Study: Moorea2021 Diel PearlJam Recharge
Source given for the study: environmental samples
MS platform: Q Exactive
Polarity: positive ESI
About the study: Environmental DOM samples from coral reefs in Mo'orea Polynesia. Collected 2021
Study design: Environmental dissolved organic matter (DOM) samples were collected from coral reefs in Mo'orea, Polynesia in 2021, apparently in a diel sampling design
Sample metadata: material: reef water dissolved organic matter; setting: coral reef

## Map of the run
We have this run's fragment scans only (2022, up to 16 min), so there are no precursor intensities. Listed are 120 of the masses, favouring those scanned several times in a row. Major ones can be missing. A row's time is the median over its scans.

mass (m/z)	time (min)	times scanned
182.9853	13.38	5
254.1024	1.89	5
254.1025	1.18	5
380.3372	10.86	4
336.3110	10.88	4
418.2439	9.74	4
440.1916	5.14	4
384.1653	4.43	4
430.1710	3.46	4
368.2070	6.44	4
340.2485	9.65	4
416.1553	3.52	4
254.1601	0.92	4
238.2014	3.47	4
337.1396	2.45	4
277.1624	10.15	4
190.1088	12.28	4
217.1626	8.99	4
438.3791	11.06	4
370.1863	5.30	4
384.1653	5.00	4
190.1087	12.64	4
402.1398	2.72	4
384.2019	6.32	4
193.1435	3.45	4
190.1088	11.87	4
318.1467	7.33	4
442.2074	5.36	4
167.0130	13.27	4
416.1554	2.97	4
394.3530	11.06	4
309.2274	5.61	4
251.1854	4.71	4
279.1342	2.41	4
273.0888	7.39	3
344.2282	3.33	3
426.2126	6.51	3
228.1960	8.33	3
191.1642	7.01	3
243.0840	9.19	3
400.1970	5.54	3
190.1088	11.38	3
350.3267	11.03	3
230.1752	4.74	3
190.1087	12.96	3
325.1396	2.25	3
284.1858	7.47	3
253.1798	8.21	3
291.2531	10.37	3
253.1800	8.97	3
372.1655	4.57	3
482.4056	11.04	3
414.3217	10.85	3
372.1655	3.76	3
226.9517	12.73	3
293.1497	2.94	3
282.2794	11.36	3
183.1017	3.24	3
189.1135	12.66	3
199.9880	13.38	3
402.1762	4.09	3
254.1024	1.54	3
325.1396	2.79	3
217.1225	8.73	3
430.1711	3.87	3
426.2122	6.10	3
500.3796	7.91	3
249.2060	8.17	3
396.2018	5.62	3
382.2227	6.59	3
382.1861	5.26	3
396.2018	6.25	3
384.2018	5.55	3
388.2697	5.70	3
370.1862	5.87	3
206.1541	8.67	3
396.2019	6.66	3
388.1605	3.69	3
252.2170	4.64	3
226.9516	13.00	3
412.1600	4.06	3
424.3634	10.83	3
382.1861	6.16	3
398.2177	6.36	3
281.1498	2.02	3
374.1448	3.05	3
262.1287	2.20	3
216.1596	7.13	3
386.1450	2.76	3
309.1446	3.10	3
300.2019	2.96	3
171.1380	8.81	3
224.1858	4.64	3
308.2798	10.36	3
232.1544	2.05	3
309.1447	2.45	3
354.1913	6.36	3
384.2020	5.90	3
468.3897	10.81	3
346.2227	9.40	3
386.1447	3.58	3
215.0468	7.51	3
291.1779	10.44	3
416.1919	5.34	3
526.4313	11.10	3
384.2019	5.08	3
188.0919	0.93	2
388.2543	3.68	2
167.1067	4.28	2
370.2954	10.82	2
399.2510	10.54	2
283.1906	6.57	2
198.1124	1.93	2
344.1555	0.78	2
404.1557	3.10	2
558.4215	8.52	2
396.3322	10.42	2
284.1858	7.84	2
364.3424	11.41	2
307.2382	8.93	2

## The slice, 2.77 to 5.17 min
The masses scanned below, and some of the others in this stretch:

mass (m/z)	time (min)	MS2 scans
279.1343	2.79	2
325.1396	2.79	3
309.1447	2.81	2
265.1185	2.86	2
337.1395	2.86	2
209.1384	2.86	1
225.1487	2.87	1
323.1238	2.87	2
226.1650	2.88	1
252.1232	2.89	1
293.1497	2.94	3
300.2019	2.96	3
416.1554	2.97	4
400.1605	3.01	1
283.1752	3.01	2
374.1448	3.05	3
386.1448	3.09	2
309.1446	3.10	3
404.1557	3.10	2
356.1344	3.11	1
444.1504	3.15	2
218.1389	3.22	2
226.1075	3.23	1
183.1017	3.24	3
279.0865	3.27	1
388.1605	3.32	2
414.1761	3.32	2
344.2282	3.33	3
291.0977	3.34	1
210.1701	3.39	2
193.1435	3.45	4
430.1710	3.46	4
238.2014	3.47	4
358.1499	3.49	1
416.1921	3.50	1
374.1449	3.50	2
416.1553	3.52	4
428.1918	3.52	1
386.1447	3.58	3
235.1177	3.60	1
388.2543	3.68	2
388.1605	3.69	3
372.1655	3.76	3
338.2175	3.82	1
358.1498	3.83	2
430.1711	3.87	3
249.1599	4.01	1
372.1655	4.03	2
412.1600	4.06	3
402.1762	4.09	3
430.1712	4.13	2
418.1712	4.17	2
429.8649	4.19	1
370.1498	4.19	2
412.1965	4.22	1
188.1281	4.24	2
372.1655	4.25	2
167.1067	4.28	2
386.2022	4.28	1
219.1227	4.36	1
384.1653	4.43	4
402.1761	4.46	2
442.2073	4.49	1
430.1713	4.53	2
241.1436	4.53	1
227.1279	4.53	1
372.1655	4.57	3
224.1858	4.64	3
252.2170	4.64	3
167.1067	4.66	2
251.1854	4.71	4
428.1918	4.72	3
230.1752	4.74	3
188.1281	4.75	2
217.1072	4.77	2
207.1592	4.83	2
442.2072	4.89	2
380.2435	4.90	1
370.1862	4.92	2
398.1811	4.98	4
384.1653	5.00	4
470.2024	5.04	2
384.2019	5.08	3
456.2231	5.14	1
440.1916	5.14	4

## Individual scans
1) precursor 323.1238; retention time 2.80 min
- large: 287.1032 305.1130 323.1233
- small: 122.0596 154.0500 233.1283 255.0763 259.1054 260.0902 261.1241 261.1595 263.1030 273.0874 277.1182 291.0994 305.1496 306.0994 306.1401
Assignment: Ion formula C15H19N2O6+; adduct and structure open. (p = 0.99).
Fragment ions:
- m/z 122.0596 C7H8NO+
- m/z 154.0500 C7H8NO3+ (loss of C8H11NO3)
- m/z 233.1283 C13H17N2O2+ (loss of C2H2O4)
- m/z 255.0763 C14H11N2O3+
- m/z 259.1054 C11H17NO6+•
- m/z 261.1241 C14H17N2O3+ (loss of CH2O3)
- m/z 263.1030 C13H15N2O4+ (loss of C2H4O2)
- m/z 273.0874 C14H13N2O4+
- m/z 277.1182 C14H17N2O4+ (loss of CH2O2)
- m/z 287.1032 C15H15N2O4+ (loss of 2 H2O)
- m/z 305.1130 C15H17N2O5+ (loss of H2O)
- m/z 323.1233 precursor

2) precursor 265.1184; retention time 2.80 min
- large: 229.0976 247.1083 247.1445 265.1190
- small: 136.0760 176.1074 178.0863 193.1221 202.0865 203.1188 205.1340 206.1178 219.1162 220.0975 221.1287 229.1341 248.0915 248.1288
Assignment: Ion formula C13H17N2O4+; adduct and structure open. (p = 0.99).
Fragment ions:
- m/z 176.1074 C11H14NO+ (loss of C2H3NO3)
- m/z 203.1188 C12H15N2O+ (loss of CH2O3)
- m/z 206.1178 C12H16NO2+ (loss of CHNO2)
- m/z 220.0975 C12H14NO3+ (loss of CH3NO)
- m/z 221.1287 C12H17N2O2+ (loss of CO2)
- m/z 229.0976 C13H13N2O2+ (loss of 2 H2O)
- m/z 247.1083 C13H15N2O3+ (loss of H2O)
- m/z 248.0915 C13H14NO4+ (loss of NH3)
- m/z 265.1190 precursor

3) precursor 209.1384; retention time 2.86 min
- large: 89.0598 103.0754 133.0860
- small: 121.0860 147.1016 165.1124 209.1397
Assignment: Ion formula C9H21O5+; adduct and structure open. (p = 1.00). Likely class: Organooxygen compounds.
Fragment ions:
- m/z 89.0598 C4H9O2+ (loss of C5H12O3)
- m/z 103.0754 C5H11O2+ (loss of C4H10O3)
- m/z 133.0860 C6H13O3+ (loss of C3H8O2)
- m/z 147.1016 C7H15O3+ (loss of C2H6O2)
- m/z 209.1397 precursor

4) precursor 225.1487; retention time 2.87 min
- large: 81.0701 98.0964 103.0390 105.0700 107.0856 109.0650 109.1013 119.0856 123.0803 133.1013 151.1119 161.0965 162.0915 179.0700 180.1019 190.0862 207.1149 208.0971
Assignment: Ion formula C13H21O3+; adduct and structure open. (p = 1.00).
Fragment ions:
- m/z 81.0701 C6H9+ (loss of C7H12O3)
- m/z 103.0390 C4H7O3+ (loss of C9H14)
- m/z 105.0700 C8H9+ (loss of C5H12O3)
- m/z 107.0856 C8H11+ (loss of C5H10O3)
- m/z 109.0650 C7H9O+ (loss of C6H12O2)
- m/z 109.1013 C8H13+ (loss of C5H8O3)
- m/z 119.0856 C9H11+ (loss of C4H10O3)
- m/z 123.0803 C8H11O+ (loss of C5H10O2)
- m/z 133.1013 C10H13+ (loss of C3H8O3)
- m/z 151.1119 C10H15O+ (loss of C3H6O2)
- m/z 161.0965 C11H13O+
Candidates for C13H20O3 [M+H]+, with the chance of each:
- Methyl jasmonate, CCC=CCC1C(=O)CCC1CC(=O)OC (25%)
- CCOC(=O)C1OC1C1CCC(C)=CC1C (18%)
- CCOC(=O)C1OC12C=C(C)CC(C)(C)C2 (5%)
- CCOC(=O)C1C(C)=CC(=O)CC1C(C)C (5%)
- ethyl 1-acetyl-4,6-dimethylcyclohex-3-ene-1-carboxylate, CCOC(=O)C1(C(C)=O)CC=C(C)CC1C (4%)
- none of these (43%)

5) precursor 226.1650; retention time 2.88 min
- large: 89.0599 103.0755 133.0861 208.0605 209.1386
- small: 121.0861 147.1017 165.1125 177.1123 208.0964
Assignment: [M+NH4]+ of C9H20O5, probably COCCOCCOCCOCCO. (p = 0.71). Likely class: Organooxygen compounds.
Fragment ions:
- m/z 89.0599 C4H9O2+
- m/z 103.0755 C5H11O2+ (piece *CCOCCOC)
- m/z 133.0861 C6H13O3+
- m/z 147.1017 C7H15O3+ (piece *CCOCCOCCOC)
- m/z 165.1125 C7H17O4+ (loss of C2H7NO)
- m/z 209.1386 C9H21O5+ (loss of NH3)
Candidates for C9H20O5 [M+NH4]+, with the chance of each:
- COCCOCCOCCOCCO (71%)
- none of these (29%)

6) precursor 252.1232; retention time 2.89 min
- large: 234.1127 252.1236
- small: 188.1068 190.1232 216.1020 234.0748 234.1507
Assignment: Likely formula C13H17NO4 ([M+H]+, ion C13H18NO4+). (p = 0.96).
Fragment ions:
- m/z 216.1020 C13H14NO2+ (loss of 2 H2O)
- m/z 234.1127 C13H16NO3+ (loss of H2O)
- m/z 252.1236 precursor

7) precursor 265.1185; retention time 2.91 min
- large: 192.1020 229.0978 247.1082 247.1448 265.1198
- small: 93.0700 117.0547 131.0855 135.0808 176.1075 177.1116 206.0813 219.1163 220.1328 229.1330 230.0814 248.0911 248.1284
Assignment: Ion formula C13H17N2O4+; adduct and structure open. (p = 1.00).
Fragment ions:
- m/z 93.0700 C7H9+ (loss of C6H8N2O4)
- m/z 117.0547 C5H9O3+ (loss of C8H8N2O)
- m/z 131.0855 C10H11+ (loss of C3H6N2O4)
- m/z 135.0808 C9H11O+ (loss of C4H6N2O3)
- m/z 176.1075 C11H14NO+ (loss of C2H3NO3)
- m/z 192.1020 C11H14NO2+ (loss of C2H3NO2)
- m/z 206.0813 C11H12NO3+ (loss of C2H5NO)
- m/z 229.0978 C13H13N2O2+ (loss of 2 H2O)
- m/z 230.0814 C13H12NO3+ (loss of H2O + NH3)
- m/z 247.1082 C13H15N2O3+ (loss of H2O)
- m/z 248.0911 C13H14NO4+ (loss of NH3)
- m/z 265.1198 precursor

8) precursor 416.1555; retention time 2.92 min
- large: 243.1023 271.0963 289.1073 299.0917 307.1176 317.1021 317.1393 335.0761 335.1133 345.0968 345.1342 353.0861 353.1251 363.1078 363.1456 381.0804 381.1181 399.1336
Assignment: Likely formula C18H22O10 ([M+NH4]+, ion C18H26NO10+). (p = 0.97).
Fragment ions:
- m/z 243.1023 C15H15O3+
- m/z 271.0963 C16H15O4+
- m/z 289.1073 C16H17O5+
- m/z 299.0917 C17H15O5+
- m/z 307.1176 C16H19O6+ (loss of C2H7NO4)
- m/z 317.1021 C17H17O6+
- m/z 335.0761 C16H15O8+
- m/z 335.1133 C17H19O7+
- m/z 345.0968 C18H17O7+
- m/z 353.0861 C16H17O9+
- m/z 363.1078 C18H19O8+ (loss of 2 H2O + NH3)
- m/z 381.1181 C18H21O9+ (loss of H2O + NH3)

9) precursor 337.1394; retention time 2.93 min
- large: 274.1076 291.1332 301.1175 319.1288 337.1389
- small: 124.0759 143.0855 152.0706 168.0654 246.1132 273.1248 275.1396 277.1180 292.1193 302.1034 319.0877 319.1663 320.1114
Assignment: Ion formula C16H21N2O6+; adduct and structure open. (p = 0.99).
Fragment ions:
- m/z 124.0759 C7H10NO+
- m/z 143.0855 C11H11+ (loss of C5H10N2O6)
- m/z 152.0706 C8H10NO2+ (loss of C8H11NO4)
- m/z 168.0654 C8H10NO3+ (loss of C8H11NO3)
- m/z 246.1132 C14H16NO3+ (loss of C2H5NO3)
- m/z 274.1076 C15H16NO4+ (loss of CH5NO2)
- m/z 275.1396 C15H19N2O3+ (loss of CH2O3)
- m/z 277.1180 C14H17N2O4+ (loss of C2H4O2)
- m/z 302.1034 C16H16NO5+ (loss of H2O + NH3)
- m/z 319.1288 C16H19N2O5+ (loss of H2O)
- m/z 337.1389 precursor

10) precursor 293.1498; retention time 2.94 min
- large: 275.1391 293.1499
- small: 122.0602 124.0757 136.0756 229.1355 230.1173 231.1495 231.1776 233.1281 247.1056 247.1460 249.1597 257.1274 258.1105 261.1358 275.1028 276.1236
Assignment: Ion formula C15H21N2O4+; adduct and structure open. (p = 0.99).
Fragment ions:
- m/z 122.0602 C7H8NO+ (loss of C8H13NO3)
- m/z 124.0757 C7H10NO+ (loss of C8H11NO3)
- m/z 136.0756 C8H10NO+ (loss of C7H11NO3)
- m/z 230.1173 C14H16NO2+ (loss of CH5NO2)
- m/z 231.1495 C14H19N2O+ (loss of CH2O3)
- m/z 233.1281 C13H17N2O2+ (loss of C2H4O2)
- m/z 249.1597 C14H21N2O2+ (loss of CO2)
- m/z 275.1391 C15H19N2O3+ (loss of H2O)
- m/z 276.1236 C15H18NO4+ (loss of NH3)
- m/z 293.1499 precursor

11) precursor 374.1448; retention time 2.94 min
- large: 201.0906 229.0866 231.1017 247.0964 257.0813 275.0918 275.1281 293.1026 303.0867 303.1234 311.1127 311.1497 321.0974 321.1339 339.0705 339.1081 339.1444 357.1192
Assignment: Likely formula C16H20O9 ([M+NH4]+, ion C16H24NO9+). (p = 0.97).
Fragment ions:
- m/z 201.0906 C13H13O2+
- m/z 229.0866 C14H13O3+
- m/z 231.1017 C14H15O3+
- m/z 247.0964 C14H15O4+
- m/z 257.0813 C15H13O4+
- m/z 275.0918 C15H15O5+
- m/z 293.1026 C15H17O6+
- m/z 303.0867 C16H15O6+
- m/z 311.1127 C15H19O7+ (loss of CH5NO2)
- m/z 321.0974 C16H17O7+ (loss of 2 H2O + NH3)
- m/z 339.1081 C16H19O8+ (loss of H2O + NH3)
- m/z 357.1192 C16H21O9+ (loss of NH3)

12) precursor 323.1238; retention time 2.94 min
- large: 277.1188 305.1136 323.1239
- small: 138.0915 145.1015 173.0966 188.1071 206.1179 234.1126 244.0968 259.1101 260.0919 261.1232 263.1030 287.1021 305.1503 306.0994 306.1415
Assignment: Ion formula C15H19N2O6+; adduct and structure open. (p = 0.94).
Fragment ions:
- m/z 138.0915 C8H12NO+ (loss of C7H7NO5)
- m/z 145.1015 C11H13+ (loss of C4H6N2O6)
- m/z 173.0966 C12H13O+ (loss of C3H6N2O5)
- m/z 188.1071 C12H14NO+ (loss of C3H5NO5)
- m/z 206.1179 C12H16NO2+ (loss of C3H3NO4)
- m/z 234.1126 C13H16NO3+ (loss of C2H3NO3)
- m/z 244.0968 C14H14NO3+ (loss of CH5NO3)
- m/z 260.0919 C14H14NO4+ (loss of CH5NO2)
- m/z 261.1232 C14H17N2O3+ (loss of CH2O3)
- m/z 263.1030 C13H15N2O4+ (loss of C2H4O2)
- m/z 277.1188 C14H17N2O4+ (loss of CH2O2)
- m/z 287.1021 C15H15N2O4+ (loss of 2 H2O)
- m/z 305.1136 C15H17N2O5+ (loss of H2O)
- m/z 323.1239 precursor

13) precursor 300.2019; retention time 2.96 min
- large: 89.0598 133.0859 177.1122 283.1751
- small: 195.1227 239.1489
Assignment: C12H26O7, seen as [M+NH4]+; assigned to Hexaethylene glycol, OCCOCCOCCOCCOCCOCCO. (p = 0.95). Likely class: Organooxygen compounds.
Fragment ions:
- m/z 89.0598 C4H9O2+ (piece *CCOCCO)
- m/z 133.0859 C6H13O3+ (piece *CCOCCOCCO)
- m/z 195.1227 C8H19O5+ (piece *OCCOCCOCCOCCO)
- m/z 239.1489 C10H23O6+ (piece *OCCOCCOCCOCCOCCO)
- m/z 283.1751 C12H27O7+ (loss of NH3)
Candidates for C12H26O7 [M+NH4]+, with the chance of each:
- Hexaethylene glycol, OCCOCCOCCOCCOCCOCCO (95%)
- none of these (5%)

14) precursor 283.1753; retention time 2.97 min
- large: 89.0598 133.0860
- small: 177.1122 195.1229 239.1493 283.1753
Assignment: Appears at about the same time as scan 13, and together they fit one molecule, C12H26O7, as [M+NH4]+ there and [M+H]+ here. Level 2: Hexaethylene glycol | C12H26O7 | [M+H]+ | OCCOCCOCCOCCOCCOCCO. Compound class: Organic oxygen compounds / Organooxygen compounds.
Fragment ions:
- m/z 89.0598 C4H9O2+ (piece *CCOCCO)
- m/z 133.0860 C6H13O3+ (piece *CCOCCOCCO)
- m/z 177.1122 C8H17O4+ (piece *CCOCCOCCOCCO)
- m/z 195.1229 C8H19O5+ (piece *OCCOCCOCCOCCO)
- m/z 239.1493 C10H23O6+ (loss of C2H4O)
- m/z 283.1753 precursor

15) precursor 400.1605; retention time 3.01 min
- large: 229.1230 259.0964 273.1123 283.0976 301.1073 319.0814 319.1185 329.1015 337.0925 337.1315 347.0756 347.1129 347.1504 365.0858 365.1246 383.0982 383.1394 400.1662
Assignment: Likely formula C18H22O9 ([M+NH4]+, ion C18H26NO9+). (p = 0.98).
Fragment ions:
- m/z 229.1230 C15H17O2+ (loss of C3H9NO7)
- m/z 259.0964 C15H15O4+
- m/z 273.1123 C16H17O4+
- m/z 283.0976 C17H15O4+
- m/z 301.1073 C17H17O5+
- m/z 319.0814 C16H15O7+
- m/z 319.1185 C17H19O6+
- m/z 329.1015 C18H17O6+
- m/z 337.0925 C16H17O8+
- m/z 347.1129 C18H19O7+ (loss of 2 H2O + NH3)
- m/z 365.1246 C18H21O8+ (loss of H2O + NH3)

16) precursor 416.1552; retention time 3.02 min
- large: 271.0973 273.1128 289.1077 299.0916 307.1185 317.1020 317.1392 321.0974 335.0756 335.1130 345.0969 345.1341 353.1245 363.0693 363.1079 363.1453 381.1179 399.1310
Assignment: Likely formula C18H22O10 ([M+NH4]+, ion C18H26NO10+). (p = 0.97).
Fragment ions:
- m/z 271.0973 C16H15O4+
- m/z 273.1128 C16H17O4+
- m/z 289.1077 C16H17O5+
- m/z 299.0916 C17H15O5+
- m/z 307.1185 C16H19O6+ (loss of C2H7NO4)
- m/z 317.1020 C17H17O6+
- m/z 321.0974 C16H17O7+
- m/z 335.0756 C16H15O8+
- m/z 335.1130 C17H19O7+
- m/z 345.0969 C18H17O7+
- m/z 353.1245 C17H21O8+ (loss of CH5NO2)
- m/z 363.1079 C18H19O8+ (loss of 2 H2O + NH3)
- m/z 381.1179 C18H21O9+ (loss of H2O + NH3)

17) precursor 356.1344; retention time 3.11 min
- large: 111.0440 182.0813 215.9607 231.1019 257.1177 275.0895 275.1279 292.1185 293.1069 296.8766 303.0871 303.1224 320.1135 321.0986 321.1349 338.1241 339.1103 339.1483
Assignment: Ion formula C16H22NO8+; adduct and structure open.

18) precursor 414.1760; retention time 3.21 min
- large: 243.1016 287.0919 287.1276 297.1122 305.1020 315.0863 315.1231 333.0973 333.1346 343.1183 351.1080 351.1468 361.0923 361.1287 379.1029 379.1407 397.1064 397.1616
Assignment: Likely formula C19H24O9 ([M+NH4]+, ion C19H28NO9+). (p = 0.95).
Fragment ions:
- m/z 287.0919 C16H15O5+
- m/z 287.1276 C17H19O4+
- m/z 297.1122 C18H17O4+
- m/z 305.1020 C16H17O6+
- m/z 315.0863 C17H15O6+
- m/z 315.1231 C18H19O5+
- m/z 333.0973 C17H17O7+
- m/z 333.1346 C18H21O6+
- m/z 343.1183 C19H19O6+
- m/z 351.1080 C17H19O8+
- m/z 361.1287 C19H21O7+ (loss of 2 H2O + NH3)

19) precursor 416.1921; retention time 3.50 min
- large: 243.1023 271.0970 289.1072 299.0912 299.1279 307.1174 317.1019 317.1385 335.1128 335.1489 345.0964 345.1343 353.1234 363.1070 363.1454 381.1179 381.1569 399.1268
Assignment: Likely formula C19H26O9 ([M+NH4]+, ion C19H30NO9+). (p = 0.96).
Fragment ions:
- m/z 271.0970 C16H15O4+
- m/z 289.1072 C16H17O5+
- m/z 299.0912 C17H15O5+
- m/z 299.1279 C18H19O4+
- m/z 307.1174 C16H19O6+
- m/z 317.1019 C17H17O6+
- m/z 317.1385 C18H21O5+
- m/z 335.1128 C17H19O7+
- m/z 335.1489 C18H23O6+
- m/z 345.1343 C19H21O6+
- m/z 353.1234 C17H21O8+

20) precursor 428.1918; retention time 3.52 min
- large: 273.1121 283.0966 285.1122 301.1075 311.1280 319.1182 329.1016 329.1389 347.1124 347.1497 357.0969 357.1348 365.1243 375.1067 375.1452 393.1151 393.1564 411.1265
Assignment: Likely formula C20H26O9 ([M+NH4]+, ion C20H30NO9+). (p = 0.96).
Fragment ions:
- m/z 283.0966 C17H15O4+
- m/z 285.1122 C17H17O4+
- m/z 301.1075 C17H17O5+
- m/z 311.1280 C19H19O4+
- m/z 319.1182 C17H19O6+
- m/z 329.1016 C18H17O6+
- m/z 329.1389 C19H21O5+
- m/z 347.1124 C18H19O7+
- m/z 347.1497 C19H23O6+
- m/z 365.1243 C18H21O8+
- m/z 375.1452 C20H23O7+ (loss of 2 H2O + NH3)

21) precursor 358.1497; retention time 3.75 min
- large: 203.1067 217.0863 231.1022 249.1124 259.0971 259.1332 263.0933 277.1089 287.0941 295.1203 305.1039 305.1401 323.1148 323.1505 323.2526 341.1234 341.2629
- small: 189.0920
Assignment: Ion formula C16H24NO8+; adduct and structure open. A better scan would help confirm this.

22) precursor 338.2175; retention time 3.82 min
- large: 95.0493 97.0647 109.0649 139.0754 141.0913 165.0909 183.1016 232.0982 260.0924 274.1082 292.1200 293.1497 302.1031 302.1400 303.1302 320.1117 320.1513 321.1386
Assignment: Best ion formula, uncertain: C15H32NO7+. This ion alone may not settle the call.

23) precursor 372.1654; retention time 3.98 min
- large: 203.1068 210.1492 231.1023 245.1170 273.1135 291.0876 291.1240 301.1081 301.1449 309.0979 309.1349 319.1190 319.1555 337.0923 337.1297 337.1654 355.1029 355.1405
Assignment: Ion formula C17H26NO8+; adduct and structure open.

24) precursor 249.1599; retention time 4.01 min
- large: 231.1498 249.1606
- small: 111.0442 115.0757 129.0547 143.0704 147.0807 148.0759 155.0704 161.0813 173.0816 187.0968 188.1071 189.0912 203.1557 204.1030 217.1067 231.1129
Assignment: Likely formula C14H20N2O2 ([M+H]+, ion C14H21N2O2+). (p = 0.71).
Fragment ions:
- m/z 111.0442 C6H7O2+ (loss of C8H14N2)
- m/z 115.0757 C6H11O2+ (loss of C8H10N2)
- m/z 147.0807 C10H11O+ (loss of C4H10N2O)
- m/z 148.0759 C9H10NO+ (loss of C5H11NO)
- m/z 188.1071 C12H14NO+ (loss of C2H7NO)
- m/z 189.0912 C12H13O2+ (loss of C2H8N2)
- m/z 204.1030 C12H14NO2+ (loss of C2H7N)
- m/z 231.1498 C14H19N2O+ (loss of H2O)
- m/z 249.1606 precursor

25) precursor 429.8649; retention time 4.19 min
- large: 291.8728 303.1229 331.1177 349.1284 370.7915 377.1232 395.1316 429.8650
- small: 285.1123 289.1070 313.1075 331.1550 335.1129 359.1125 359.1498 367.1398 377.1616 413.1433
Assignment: Neutral losses: C3H9N to 370.7915.

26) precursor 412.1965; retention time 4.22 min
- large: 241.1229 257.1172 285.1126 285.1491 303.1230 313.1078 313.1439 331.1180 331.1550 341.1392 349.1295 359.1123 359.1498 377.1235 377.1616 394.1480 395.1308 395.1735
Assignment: Likely formula C20H26O8 ([M+NH4]+, ion C20H30NO8+). (p = 0.95).
Fragment ions:
- m/z 285.1126 C17H17O4+
- m/z 285.1491 C18H21O3+
- m/z 303.1230 C17H19O5+
- m/z 313.1078 C18H17O5+
- m/z 313.1439 C19H21O4+
- m/z 331.1180 C18H19O6+
- m/z 331.1550 C19H23O5+
- m/z 341.1392 C20H21O5+
- m/z 349.1295 C18H21O7+
- m/z 359.1498 C20H23O6+ (loss of 2 H2O + NH3)

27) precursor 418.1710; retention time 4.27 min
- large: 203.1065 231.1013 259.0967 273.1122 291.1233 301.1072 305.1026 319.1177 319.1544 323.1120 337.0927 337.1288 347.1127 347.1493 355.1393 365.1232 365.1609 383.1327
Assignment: Likely formula C18H24O10 ([M+NH4]+, ion C18H28NO10+). (p = 0.93).
Fragment ions:
- m/z 203.1065 C13H15O2+
- m/z 259.0967 C15H15O4+
- m/z 273.1122 C16H17O4+
- m/z 291.1233 C16H19O5+
- m/z 301.1072 C17H17O5+
- m/z 305.1026 C16H17O6+
- m/z 319.1177 C17H19O6+
- m/z 323.1120 C16H19O7+
- m/z 337.0927 C16H17O8+
- m/z 337.1288 C17H21O7+
- m/z 347.1127 C18H19O7+
- m/z 355.1393 C17H23O8+ (loss of CH5NO2)
- m/z 365.1232 C18H21O8+ (loss of 2 H2O + NH3)

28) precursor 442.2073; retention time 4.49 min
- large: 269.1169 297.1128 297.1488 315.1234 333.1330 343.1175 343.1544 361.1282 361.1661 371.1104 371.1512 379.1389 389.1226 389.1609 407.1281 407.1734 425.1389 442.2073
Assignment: Likely formula C21H28O9 ([M+NH4]+, ion C21H32NO9+).

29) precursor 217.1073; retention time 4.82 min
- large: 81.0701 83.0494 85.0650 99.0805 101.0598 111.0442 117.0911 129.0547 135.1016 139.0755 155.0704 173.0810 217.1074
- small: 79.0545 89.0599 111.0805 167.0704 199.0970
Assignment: Best ion formula, uncertain: C10H17O5+. (p = 0.84).
Fragment ions:
- m/z 79.0545 C6H7+ (loss of C4H10O5)
- m/z 81.0701 C6H9+ (loss of C4H8O5)
- m/z 83.0494 C5H7O+ (loss of C5H10O4)
- m/z 85.0650 C5H9O+ (loss of C5H8O4)
- m/z 89.0599 C4H9O2+ (loss of C6H8O3)
- m/z 99.0805 C6H11O+ (loss of C4H6O4)
- m/z 101.0598 C5H9O2+ (loss of C5H8O3)
- m/z 111.0442 C6H7O2+ (loss of C4H10O3)
- m/z 117.0911 C6H13O2+ (loss of C4H4O3)
- m/z 129.0547 C6H9O3+ (loss of C4H8O2)
- m/z 135.1016 C6H15O3+ (loss of C4H2O2)
- m/z 139.0755 C8H11O2+ (loss of C2H6O3)
- m/z 155.0704 C8H11O3+ (loss of C2H6O2)
- m/z 167.0704 C9H11O3+
- m/z 173.0810 C8H13O4+ (loss of C2H4O)
- m/z 199.0970 C10H15O4+ (loss of H2O)
- m/z 217.1074 precursor

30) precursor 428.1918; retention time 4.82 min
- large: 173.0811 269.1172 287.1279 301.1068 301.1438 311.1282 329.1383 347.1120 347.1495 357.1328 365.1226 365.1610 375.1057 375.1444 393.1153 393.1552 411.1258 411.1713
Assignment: Likely formula C20H26O9 ([M+NH4]+, ion C20H30NO9+). (p = 0.98).
Fragment ions:
- m/z 173.0811 C8H13O4+
- m/z 269.1172 C17H17O3+
- m/z 287.1279 C17H19O4+
- m/z 301.1068 C17H17O5+
- m/z 301.1438 C18H21O4+
- m/z 311.1282 C19H19O4+
- m/z 329.1383 C19H21O5+
- m/z 347.1120 C18H19O7+
- m/z 347.1495 C19H23O6+
- m/z 357.1328 C20H21O6+
- m/z 365.1226 C18H21O8+
- m/z 365.1610 C19H25O7+ (loss of CH5NO2)
- m/z 375.1444 C20H23O7+ (loss of 2 H2O + NH3)
- m/z 393.1552 C20H25O8+ (loss of H2O + NH3)

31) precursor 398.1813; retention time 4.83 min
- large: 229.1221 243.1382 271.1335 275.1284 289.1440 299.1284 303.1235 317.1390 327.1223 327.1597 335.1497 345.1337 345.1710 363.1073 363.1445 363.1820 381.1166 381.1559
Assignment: Likely formula C19H24O8 ([M+NH4]+, ion C19H28NO8+). (p = 0.99).
Fragment ions:
- m/z 229.1221 C15H17O2+ (loss of C4H11NO6)
- m/z 243.1382 C16H19O2+ (loss of C3H9NO6)
- m/z 271.1335 C17H19O3+
- m/z 275.1284 C16H19O4+ (loss of C3H9NO4)
- m/z 289.1440 C17H21O4+ (loss of C2H7NO4)
- m/z 299.1284 C18H19O4+
- m/z 303.1235 C17H19O5+
- m/z 317.1390 C18H21O5+
- m/z 327.1223 C19H19O5+
- m/z 335.1497 C18H23O6+ (loss of CH5NO2)
- m/z 345.1337 C19H21O6+ (loss of 2 H2O + NH3)
- m/z 363.1445 C19H23O7+ (loss of H2O + NH3)
- m/z 381.1559 C19H25O8+ (loss of NH3)

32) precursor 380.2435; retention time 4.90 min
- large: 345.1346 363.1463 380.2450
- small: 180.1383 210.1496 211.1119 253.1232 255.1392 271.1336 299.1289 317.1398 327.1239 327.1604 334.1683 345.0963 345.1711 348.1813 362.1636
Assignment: Likely calcium adduct ion: CaC15H38N3O5+. (p = 0.57)

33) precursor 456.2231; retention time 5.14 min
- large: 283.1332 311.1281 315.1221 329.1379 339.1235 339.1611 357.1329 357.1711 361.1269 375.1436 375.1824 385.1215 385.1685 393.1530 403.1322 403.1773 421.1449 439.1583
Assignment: Likely formula C22H30O9 ([M+NH4]+, ion C22H34NO9+).

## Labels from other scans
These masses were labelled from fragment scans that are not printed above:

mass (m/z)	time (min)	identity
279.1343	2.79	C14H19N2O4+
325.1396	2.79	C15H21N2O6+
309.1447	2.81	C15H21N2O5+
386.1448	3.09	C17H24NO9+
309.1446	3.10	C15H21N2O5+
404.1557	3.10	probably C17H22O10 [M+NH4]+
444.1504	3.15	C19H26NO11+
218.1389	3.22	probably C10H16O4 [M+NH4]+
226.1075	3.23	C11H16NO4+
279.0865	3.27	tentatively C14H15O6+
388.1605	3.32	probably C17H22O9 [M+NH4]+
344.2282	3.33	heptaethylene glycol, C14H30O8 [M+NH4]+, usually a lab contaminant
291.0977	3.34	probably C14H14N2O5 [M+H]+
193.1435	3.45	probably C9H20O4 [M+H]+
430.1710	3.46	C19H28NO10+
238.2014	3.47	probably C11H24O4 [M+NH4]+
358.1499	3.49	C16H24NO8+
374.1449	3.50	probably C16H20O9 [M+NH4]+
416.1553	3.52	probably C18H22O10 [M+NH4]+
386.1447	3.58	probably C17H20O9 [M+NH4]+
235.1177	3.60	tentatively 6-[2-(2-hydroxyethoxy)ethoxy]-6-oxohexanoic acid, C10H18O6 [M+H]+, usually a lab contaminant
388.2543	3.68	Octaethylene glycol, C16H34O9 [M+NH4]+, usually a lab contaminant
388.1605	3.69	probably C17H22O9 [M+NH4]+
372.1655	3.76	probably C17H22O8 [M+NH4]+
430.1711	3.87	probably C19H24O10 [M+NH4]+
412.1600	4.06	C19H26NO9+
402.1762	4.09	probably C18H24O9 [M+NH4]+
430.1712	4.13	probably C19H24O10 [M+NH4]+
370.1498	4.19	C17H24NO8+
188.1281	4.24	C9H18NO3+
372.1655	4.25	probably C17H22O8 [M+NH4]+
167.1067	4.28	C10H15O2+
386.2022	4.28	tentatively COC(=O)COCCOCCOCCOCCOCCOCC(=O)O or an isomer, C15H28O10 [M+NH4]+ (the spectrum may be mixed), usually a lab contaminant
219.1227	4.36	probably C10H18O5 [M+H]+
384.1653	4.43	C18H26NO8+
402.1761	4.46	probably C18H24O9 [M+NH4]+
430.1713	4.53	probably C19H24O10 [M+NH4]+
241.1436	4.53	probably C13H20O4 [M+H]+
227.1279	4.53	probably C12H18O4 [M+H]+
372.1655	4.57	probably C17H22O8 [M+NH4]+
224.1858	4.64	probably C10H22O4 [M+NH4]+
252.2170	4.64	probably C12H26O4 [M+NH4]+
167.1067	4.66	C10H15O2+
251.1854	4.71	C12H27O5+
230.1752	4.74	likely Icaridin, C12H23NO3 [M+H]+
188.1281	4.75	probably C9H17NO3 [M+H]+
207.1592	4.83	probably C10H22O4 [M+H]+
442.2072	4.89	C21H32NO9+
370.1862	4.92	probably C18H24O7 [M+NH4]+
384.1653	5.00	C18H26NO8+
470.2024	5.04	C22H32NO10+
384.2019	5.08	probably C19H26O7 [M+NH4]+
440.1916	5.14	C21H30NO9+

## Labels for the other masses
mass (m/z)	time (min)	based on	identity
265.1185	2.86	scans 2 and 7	C13H17N2O4+
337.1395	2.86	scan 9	C16H21N2O6+
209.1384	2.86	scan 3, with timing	probably [M+H]+ of the molecule that gives 226.1650 (likely COCCOCCOCCOCCO), usually a lab contaminant
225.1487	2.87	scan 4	C13H21O3+
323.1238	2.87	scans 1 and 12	C15H19N2O6+
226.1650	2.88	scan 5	likely COCCOCCOCCOCCO, C9H20O5 [M+NH4]+, usually a lab contaminant
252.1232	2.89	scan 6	probably C13H17NO4 [M+H]+
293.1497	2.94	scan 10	C15H21N2O4+
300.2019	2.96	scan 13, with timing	probably [M+NH4]+ of the molecule that gives 283.1752 (putatively Hexaethylene glycol), usually a lab contaminant
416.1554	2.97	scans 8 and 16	probably C18H22O10 [M+NH4]+
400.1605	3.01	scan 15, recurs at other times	probably C18H22O9 [M+NH4]+ (perhaps background, or a peak's tail)
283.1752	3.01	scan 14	putatively Hexaethylene glycol, C12H26O7 [M+H]+, usually a lab contaminant
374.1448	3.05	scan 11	probably C16H20O9 [M+NH4]+
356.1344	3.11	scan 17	probably C16H22NO8+
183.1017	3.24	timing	probably [M+H-H2O]+ of the molecule that gives 218.1389 (C10H16O4)
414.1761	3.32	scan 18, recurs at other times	probably C19H24O9 [M+NH4]+ (perhaps background, or a peak's tail)
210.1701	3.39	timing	probably [M+NH4]+ of the molecule that gives 193.1435 (C9H20O4)
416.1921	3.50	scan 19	probably C19H26O9 [M+NH4]+
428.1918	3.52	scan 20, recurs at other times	probably C20H26O9 [M+NH4]+ (perhaps background, or a peak's tail)
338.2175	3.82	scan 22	tentatively C15H32NO7+
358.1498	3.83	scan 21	probably C16H24NO8+
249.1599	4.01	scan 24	probably C14H20N2O2 [M+H]+
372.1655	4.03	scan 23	probably C17H26NO8+
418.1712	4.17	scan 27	probably C18H24O10 [M+NH4]+
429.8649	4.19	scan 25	unlabelled
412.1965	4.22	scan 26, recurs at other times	probably C20H26O8 [M+NH4]+ (perhaps background, or a peak's tail)
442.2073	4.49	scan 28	probably C21H28O9 [M+NH4]+
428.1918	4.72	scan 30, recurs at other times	probably C20H26O9 [M+NH4]+ (perhaps background, or a peak's tail)
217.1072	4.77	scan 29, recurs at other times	tentatively C10H17O5+ (perhaps background, or a peak's tail)
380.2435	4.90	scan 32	probably a calcium adduct ion
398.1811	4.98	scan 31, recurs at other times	probably C19H24O8 [M+NH4]+ (perhaps background, or a peak's tail)
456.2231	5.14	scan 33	probably C22H30O9 [M+NH4]+

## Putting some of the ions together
- At 2.88 min, 2 masses probably come from one molecule, likely COCCOCCOCCOCCO (C9H20O5), usually a lab contaminant: 226.1650 [M+NH4]+ and 209.1384 [M+H]+.
- At 3.01 min, 2 masses probably come from one molecule, putatively Hexaethylene glycol (C12H26O7), usually a lab contaminant: 283.1752 [M+H]+ and 300.2019 [M+NH4]+.
- At 3.22 min, 2 masses probably come from one molecule, C10H16O4: 218.1389 [M+NH4]+ and 183.1017 [M+H-H2O]+.
- At 3.45 min, 2 masses probably come from one molecule, C9H20O4: 193.1435 [M+H]+ and 210.1701 [M+NH4]+.